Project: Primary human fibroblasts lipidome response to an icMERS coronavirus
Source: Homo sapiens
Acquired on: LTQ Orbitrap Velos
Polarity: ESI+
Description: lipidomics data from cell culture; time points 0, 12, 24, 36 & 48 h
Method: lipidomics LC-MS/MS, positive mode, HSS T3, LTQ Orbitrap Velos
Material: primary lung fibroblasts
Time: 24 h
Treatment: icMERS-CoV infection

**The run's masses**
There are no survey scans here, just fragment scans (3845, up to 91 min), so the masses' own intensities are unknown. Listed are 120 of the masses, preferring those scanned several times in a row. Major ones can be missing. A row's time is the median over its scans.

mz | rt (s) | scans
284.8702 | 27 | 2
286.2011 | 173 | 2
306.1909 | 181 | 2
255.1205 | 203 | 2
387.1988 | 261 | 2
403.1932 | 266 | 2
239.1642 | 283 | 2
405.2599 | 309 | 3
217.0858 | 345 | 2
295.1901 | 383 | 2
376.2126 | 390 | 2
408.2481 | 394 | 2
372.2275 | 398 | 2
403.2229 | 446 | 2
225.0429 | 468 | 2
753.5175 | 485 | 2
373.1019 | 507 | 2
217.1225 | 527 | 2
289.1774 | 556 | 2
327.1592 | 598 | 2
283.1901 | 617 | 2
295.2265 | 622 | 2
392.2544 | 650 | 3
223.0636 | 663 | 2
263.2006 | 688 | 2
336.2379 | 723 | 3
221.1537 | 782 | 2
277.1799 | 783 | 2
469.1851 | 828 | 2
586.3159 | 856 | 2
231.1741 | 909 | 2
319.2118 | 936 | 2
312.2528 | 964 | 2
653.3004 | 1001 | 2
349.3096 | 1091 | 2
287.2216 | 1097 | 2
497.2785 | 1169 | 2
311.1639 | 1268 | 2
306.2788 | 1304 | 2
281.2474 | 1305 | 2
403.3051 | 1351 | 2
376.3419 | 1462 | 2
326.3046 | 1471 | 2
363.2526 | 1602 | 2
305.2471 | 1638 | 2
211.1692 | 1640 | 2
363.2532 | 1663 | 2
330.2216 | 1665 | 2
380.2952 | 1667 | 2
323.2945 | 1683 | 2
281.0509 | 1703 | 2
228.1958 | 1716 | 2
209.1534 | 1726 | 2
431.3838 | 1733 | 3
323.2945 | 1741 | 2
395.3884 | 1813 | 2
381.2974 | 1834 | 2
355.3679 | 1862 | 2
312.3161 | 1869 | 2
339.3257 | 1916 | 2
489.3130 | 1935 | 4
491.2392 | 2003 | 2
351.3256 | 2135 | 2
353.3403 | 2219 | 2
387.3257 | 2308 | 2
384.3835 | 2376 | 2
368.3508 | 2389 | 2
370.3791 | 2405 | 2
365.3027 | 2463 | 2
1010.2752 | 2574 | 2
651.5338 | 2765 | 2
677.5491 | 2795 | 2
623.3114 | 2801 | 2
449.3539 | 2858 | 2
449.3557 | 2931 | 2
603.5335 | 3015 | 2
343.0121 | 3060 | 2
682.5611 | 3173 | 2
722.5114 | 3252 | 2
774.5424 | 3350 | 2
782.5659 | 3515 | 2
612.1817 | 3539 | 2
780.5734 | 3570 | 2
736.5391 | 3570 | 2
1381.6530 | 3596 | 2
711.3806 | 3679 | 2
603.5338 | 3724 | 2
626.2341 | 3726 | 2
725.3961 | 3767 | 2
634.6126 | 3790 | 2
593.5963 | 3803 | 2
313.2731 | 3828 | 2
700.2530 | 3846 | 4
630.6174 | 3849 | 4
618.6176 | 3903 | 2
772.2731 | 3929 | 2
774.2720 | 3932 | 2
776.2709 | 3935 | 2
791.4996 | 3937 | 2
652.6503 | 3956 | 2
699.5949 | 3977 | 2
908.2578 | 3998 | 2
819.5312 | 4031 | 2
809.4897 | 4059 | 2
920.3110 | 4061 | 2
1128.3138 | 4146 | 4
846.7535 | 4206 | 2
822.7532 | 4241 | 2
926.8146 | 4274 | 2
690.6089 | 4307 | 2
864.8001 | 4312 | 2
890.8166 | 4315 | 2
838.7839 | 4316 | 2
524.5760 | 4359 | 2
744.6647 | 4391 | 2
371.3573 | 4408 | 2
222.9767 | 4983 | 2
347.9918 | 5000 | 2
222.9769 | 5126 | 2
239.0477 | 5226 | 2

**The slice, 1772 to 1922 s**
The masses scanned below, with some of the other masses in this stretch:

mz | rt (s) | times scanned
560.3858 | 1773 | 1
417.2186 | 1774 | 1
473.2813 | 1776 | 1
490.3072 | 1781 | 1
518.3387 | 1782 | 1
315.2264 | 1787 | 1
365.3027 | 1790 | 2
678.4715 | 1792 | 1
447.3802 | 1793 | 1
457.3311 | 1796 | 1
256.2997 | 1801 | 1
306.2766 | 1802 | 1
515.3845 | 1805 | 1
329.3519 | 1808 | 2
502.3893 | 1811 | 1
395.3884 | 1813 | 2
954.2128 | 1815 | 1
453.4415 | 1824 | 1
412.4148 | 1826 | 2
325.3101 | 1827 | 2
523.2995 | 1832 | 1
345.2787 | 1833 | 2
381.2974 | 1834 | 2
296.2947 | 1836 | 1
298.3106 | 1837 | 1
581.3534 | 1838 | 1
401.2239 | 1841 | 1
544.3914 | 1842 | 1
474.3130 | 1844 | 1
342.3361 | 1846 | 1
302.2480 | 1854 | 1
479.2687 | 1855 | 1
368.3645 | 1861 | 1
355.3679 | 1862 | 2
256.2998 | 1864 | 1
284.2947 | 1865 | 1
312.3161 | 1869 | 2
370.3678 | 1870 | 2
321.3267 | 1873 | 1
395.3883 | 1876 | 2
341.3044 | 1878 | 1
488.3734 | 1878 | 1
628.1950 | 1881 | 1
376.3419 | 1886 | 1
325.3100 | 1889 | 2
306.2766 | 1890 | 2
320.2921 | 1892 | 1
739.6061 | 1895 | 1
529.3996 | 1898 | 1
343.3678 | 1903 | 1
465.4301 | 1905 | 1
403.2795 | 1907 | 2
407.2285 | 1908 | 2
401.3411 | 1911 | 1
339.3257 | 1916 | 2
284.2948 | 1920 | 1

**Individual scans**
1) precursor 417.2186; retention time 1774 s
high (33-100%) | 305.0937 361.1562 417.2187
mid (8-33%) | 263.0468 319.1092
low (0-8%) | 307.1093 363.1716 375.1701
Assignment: Losses from the precursor: C4H8 to 361.1562. Tentative formulas, best first: C24H34O4P+ 0.47.

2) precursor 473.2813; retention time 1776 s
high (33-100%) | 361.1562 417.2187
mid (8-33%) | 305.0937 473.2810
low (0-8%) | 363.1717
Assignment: Likely formula C28H41O4P ([M+H]+, ion C28H42O4P+). Confidence 0.92.
Structure candidates for C28H41O4P [M+H]+, most likely first: 0.31 CC(C)(C)c1cc2c(c(C(C)(C)C)c1)OP(=O)(O)Oc1c-2cc(C(C)(C)C)cc1C(C)(C)C; 0.03 CCCc1cc2c(c(C(C)(C)C)c1)OP(=O)(O)Oc1c(cc(CCC)cc1C(C)(C)C)CC2; 0.66 none of these
Fragment ions: 305.0937 C16H18O4P+ loss of C12H24; 361.1562 C20H26O4P+ loss of C8H16; 363.1717 C20H28O4P+ loss of C8H14; 417.2187 C24H34O4P+ loss of C4H8; 473.2810 C28H42O4P+ (precursor)

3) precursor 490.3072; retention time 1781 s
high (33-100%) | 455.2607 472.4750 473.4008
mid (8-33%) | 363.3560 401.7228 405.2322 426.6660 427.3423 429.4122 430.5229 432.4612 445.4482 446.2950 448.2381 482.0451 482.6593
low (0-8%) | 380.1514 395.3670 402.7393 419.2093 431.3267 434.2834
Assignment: Ion formula probably C28H45NO4P+. Another ion of the same compound would help confirm this. Much of the strong signal is not assigned to this ion.

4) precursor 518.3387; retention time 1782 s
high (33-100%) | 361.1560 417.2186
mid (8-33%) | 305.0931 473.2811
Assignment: Losses from the precursor: C2H7N to 473.2811. Tentative formulas, best first: C30H49NO4P+ 0.36.

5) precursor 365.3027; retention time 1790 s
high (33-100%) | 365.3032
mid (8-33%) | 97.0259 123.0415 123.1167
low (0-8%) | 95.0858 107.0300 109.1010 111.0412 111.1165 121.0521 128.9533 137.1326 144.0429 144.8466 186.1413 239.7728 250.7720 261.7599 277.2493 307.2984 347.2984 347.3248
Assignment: Ion formula probably C23H41O3+.

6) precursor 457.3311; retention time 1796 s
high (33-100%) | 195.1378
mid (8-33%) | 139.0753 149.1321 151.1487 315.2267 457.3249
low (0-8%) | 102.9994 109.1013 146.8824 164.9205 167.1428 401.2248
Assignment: Low-mass fragments fit 167.1428 C11H19O+, 151.1487 C11H19+, 149.1321 C11H17+, 109.1013 C8H13+.

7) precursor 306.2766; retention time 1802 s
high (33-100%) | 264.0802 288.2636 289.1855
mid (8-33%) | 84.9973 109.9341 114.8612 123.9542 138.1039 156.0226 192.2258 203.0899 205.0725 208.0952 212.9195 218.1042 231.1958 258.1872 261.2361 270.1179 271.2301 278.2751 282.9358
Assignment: Ion formula probably C18H37NNaO+. Another ion of the same compound would help confirm this.

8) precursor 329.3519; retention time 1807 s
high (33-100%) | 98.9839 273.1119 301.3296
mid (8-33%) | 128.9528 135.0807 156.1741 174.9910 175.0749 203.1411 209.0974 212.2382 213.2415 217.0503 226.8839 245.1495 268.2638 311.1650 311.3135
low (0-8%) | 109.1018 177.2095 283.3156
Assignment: Low-mass fragments fit 156.1741 C10H22N+.

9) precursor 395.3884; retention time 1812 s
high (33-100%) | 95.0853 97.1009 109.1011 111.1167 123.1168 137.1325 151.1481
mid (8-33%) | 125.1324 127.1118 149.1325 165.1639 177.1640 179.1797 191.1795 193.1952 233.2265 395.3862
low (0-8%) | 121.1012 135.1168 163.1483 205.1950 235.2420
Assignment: Likely formula C26H50O2 ([M+H]+, ion C26H51O2+). Confidence 0.81.
Fragment ions: 95.0853 C7H11+; 97.1009 C7H13+; 109.1011 C8H13+; 111.1167 C8H15+; 121.1012 C9H13+; 123.1168 C9H15+; 125.1324 C9H17+; 127.1118 C8H15O+; 135.1168 C10H15+; 137.1325 C10H17+; 149.1325 C11H17+; 151.1481 C11H19+; 163.1483 C12H19+; 165.1639 C12H21+; 177.1640 C13H21+; 179.1797 C13H23+; 191.1795 C14H23+; 193.1952 C14H25+; 205.1950 C15H25+; 235.2420 C17H31+ loss of C9H20O2; 395.3862 C26H51O2+ (precursor)

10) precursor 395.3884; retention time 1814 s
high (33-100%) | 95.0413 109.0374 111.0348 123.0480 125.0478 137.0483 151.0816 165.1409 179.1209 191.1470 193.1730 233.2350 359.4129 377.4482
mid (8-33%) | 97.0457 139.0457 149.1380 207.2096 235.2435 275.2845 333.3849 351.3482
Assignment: Ion formula C26H51O2+; adduct and structure open. This scan alone may not settle the call. Much of the strong signal is not assigned to this ion.

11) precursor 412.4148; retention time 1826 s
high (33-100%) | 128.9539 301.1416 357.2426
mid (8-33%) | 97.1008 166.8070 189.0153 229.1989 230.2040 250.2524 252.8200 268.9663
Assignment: Ion formula probably C26H54NO2+. This scan alone may not settle the call. Much of the strong signal is not assigned to this ion.

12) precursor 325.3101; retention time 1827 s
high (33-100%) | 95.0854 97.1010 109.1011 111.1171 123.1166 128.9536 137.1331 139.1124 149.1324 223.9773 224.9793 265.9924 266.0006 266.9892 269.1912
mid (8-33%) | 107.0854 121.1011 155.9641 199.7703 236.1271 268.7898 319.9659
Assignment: Ion formula C21H41O2+; adduct and structure open. This scan alone may not settle the call.

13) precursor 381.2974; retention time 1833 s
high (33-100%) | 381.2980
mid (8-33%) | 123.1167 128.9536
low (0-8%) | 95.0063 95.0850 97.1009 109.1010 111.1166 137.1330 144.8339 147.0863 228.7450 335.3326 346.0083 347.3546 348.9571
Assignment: Ion formula probably C21H42NaO4+. This scan alone may not settle the call. Confidence 0.76.
Fragment ions: 95.0850 C7H11+; 97.1009 C7H13+; 109.1010 C8H13+; 111.1166 C8H15+; 123.1167 C9H15+; 137.1330 C10H17+; 381.2980 C21H42NaO4+ (precursor)

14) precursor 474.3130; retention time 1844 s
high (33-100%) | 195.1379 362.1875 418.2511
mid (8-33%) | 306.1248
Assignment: Losses from the precursor: C4H8 to 418.2511. Tentative formulas, best first: C28H45NO3P+ 0.22.

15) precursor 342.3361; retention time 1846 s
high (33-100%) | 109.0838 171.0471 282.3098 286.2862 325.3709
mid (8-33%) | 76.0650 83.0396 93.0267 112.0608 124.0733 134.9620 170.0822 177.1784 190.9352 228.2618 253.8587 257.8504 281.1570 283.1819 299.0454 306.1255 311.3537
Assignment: Ion formula probably C21H44NO2+. Much of the strong signal is not assigned to this ion.

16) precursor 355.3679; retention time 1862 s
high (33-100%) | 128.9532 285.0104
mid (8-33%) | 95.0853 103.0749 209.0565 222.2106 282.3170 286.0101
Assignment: Reads as siloxane background ion. Confidence 0.95.

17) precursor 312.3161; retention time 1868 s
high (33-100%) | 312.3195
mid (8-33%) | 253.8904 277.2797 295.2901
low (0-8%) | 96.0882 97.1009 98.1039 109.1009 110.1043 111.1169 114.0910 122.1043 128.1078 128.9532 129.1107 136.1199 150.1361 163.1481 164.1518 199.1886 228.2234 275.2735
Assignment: Losses from the precursor: NH3 to 295.2901, H2O + NH3 to 277.2797. Low-mass fragments fit 111.1169 C8H15+, 109.1009 C8H13+, 97.1009 C7H13+.

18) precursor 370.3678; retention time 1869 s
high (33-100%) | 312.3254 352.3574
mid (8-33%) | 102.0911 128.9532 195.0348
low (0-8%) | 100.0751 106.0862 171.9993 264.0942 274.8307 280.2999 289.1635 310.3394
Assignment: Likely formula C23H47NO2 ([M+H]+, ion C23H48NO2+). Confidence 0.74.
Fragment ions: 100.0751 C5H10NO+; 102.0911 C5H12NO+; 106.0862 C4H12NO2+; 280.2999 C19H38N+ loss of C4H10O2; 312.3254 C20H42NO+ loss of C3H6O; 352.3574 C23H46NO+ loss of H2O

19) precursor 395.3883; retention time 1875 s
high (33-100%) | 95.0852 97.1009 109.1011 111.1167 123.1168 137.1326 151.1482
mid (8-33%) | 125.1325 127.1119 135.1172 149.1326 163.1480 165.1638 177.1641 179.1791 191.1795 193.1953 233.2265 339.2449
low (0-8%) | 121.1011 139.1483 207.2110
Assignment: Likely formula C26H50O2 ([M+H]+, ion C26H51O2+). Confidence 0.80.
Fragment ions: 95.0852 C7H11+; 97.1009 C7H13+; 109.1011 C8H13+; 111.1167 C8H15+; 121.1011 C9H13+; 123.1168 C9H15+; 125.1325 C9H17+; 127.1119 C8H15O+; 135.1172 C10H15+; 137.1326 C10H17+; 139.1483 C10H19+; 149.1326 C11H17+; 151.1482 C11H19+; 163.1480 C12H19+; 165.1638 C12H21+; 177.1641 C13H21+; 179.1791 C13H23+; 191.1795 C14H23+; 193.1953 C14H25+; 207.2110 C15H27+ loss of C11H24O2

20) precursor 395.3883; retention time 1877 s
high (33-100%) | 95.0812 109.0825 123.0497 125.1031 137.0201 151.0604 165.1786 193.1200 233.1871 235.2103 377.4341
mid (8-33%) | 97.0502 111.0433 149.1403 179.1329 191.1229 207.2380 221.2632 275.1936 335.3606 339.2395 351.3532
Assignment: Ion formula probably C26H51O2+. This scan alone may not settle the call. Much of the strong signal is not assigned to this ion.

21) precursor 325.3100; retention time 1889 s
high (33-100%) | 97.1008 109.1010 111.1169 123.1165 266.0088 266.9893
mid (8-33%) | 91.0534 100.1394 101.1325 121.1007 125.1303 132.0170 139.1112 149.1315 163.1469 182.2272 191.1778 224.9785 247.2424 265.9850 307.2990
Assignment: Ion formula probably C21H41O2+. This scan alone may not settle the call. Confidence 0.69.
Fragment ions: 91.0534 C7H7+; 97.1008 C7H13+; 101.1325 C7H17+; 109.1010 C8H13+; 111.1169 C8H15+; 121.1007 C9H13+; 123.1165 C9H15+; 139.1112 C9H15O+ loss of C12H26O; 149.1315 C11H17+; 247.2424 C18H31+; 307.2990 C21H39O+ loss of H2O

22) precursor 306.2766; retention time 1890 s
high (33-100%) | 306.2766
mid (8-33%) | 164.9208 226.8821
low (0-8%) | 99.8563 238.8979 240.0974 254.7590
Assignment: Ion formula probably C18H37NNaO+. Another ion of the same compound would help confirm this.

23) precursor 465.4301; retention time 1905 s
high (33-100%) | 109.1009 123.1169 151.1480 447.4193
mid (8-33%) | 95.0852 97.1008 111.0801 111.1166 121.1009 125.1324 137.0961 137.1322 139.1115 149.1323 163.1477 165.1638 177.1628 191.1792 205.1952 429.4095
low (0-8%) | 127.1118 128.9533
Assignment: Ion formula C30H57O3+; adduct and structure open. Confidence 0.97.
Fragment ions: 95.0852 C7H11+; 97.1008 C7H13+; 109.1009 C8H13+; 111.0801 C7H11O+; 111.1166 C8H15+; 121.1009 C9H13+; 123.1169 C9H15+; 125.1324 C9H17+; 127.1118 C8H15O+; 137.0961 C9H13O+; 137.1322 C10H17+; 139.1115 C9H15O+; 149.1323 C11H17+; 151.1480 C11H19+; 163.1477 C12H19+; 165.1638 C12H21+; 177.1628 C13H21+; 191.1792 C14H23+; 205.1952 C15H25+; 429.4095 C30H53O+ loss of 2 H2O; 447.4193 C30H55O2+ loss of H2O

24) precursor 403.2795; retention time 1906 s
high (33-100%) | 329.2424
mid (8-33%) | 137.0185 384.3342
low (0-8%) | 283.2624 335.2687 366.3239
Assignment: Tentative formulas, best first: C20H39N2O6+ 0.25.

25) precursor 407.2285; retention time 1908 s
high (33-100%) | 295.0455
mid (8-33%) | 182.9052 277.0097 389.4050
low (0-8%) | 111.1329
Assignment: Ion formula C20H39O4S2+; adduct and structure open. This scan alone may not settle the call. Much of the strong signal is not assigned to this ion.

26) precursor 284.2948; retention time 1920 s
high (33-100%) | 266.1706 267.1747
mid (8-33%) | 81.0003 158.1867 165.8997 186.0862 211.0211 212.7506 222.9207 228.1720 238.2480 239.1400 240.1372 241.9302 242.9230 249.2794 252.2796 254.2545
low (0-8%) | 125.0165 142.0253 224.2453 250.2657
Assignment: Ion formula probably C18H38NO+.

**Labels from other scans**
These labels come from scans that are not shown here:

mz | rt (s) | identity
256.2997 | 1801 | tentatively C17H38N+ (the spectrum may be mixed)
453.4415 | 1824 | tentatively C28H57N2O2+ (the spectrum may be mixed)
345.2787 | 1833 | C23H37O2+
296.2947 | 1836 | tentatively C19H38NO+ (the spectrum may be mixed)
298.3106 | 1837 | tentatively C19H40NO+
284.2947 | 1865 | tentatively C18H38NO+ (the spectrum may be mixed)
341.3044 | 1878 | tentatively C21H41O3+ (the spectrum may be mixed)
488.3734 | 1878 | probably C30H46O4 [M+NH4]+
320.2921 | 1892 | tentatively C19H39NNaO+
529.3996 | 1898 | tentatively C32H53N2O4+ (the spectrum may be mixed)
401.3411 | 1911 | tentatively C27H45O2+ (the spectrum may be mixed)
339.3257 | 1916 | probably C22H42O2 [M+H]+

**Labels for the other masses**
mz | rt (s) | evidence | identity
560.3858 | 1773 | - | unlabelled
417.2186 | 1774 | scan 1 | unlabelled
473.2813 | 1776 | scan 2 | probably C28H41O4P [M+H]+
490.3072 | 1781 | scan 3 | tentatively C28H45NO4P+ (the spectrum may be mixed)
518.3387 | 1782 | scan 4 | unlabelled
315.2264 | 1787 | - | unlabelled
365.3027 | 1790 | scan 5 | tentatively C23H41O3+
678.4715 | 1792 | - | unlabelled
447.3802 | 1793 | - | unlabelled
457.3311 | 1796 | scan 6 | unlabelled
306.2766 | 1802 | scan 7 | tentatively C18H37NNaO+
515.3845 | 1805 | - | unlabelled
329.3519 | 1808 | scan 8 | unlabelled
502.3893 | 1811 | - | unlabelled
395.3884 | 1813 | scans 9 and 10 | probably C26H50O2 [M+H]+
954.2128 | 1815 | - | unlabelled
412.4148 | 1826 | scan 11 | tentatively C26H54NO2+ (the spectrum may be mixed)
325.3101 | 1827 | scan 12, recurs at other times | probably C21H41O2+ (perhaps background, or a peak's tail)
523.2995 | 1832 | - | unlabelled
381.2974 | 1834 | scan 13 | tentatively C21H42NaO4+
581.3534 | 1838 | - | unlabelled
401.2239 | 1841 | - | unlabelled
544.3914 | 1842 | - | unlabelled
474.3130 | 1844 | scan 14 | unlabelled
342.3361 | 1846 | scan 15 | tentatively C21H44NO2+ (the spectrum may be mixed)
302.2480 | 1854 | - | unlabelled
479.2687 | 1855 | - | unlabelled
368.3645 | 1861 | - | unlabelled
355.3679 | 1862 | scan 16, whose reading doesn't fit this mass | unlabelled
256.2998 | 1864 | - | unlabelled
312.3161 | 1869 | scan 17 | unlabelled
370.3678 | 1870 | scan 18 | probably C23H47NO2 [M+H]+
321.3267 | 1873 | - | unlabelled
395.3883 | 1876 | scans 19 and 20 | probably C26H50O2 [M+H]+
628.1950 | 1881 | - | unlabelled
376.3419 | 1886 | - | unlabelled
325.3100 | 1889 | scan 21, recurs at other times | tentatively C21H41O2+ (perhaps background, or a peak's tail)
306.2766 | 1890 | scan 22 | tentatively C18H37NNaO+
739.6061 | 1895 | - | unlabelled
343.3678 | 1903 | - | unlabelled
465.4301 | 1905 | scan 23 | C30H57O3+
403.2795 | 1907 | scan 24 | unlabelled
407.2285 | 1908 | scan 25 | probably C20H39O4S2+ (the spectrum may be mixed)
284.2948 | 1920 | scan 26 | tentatively C18H38NO+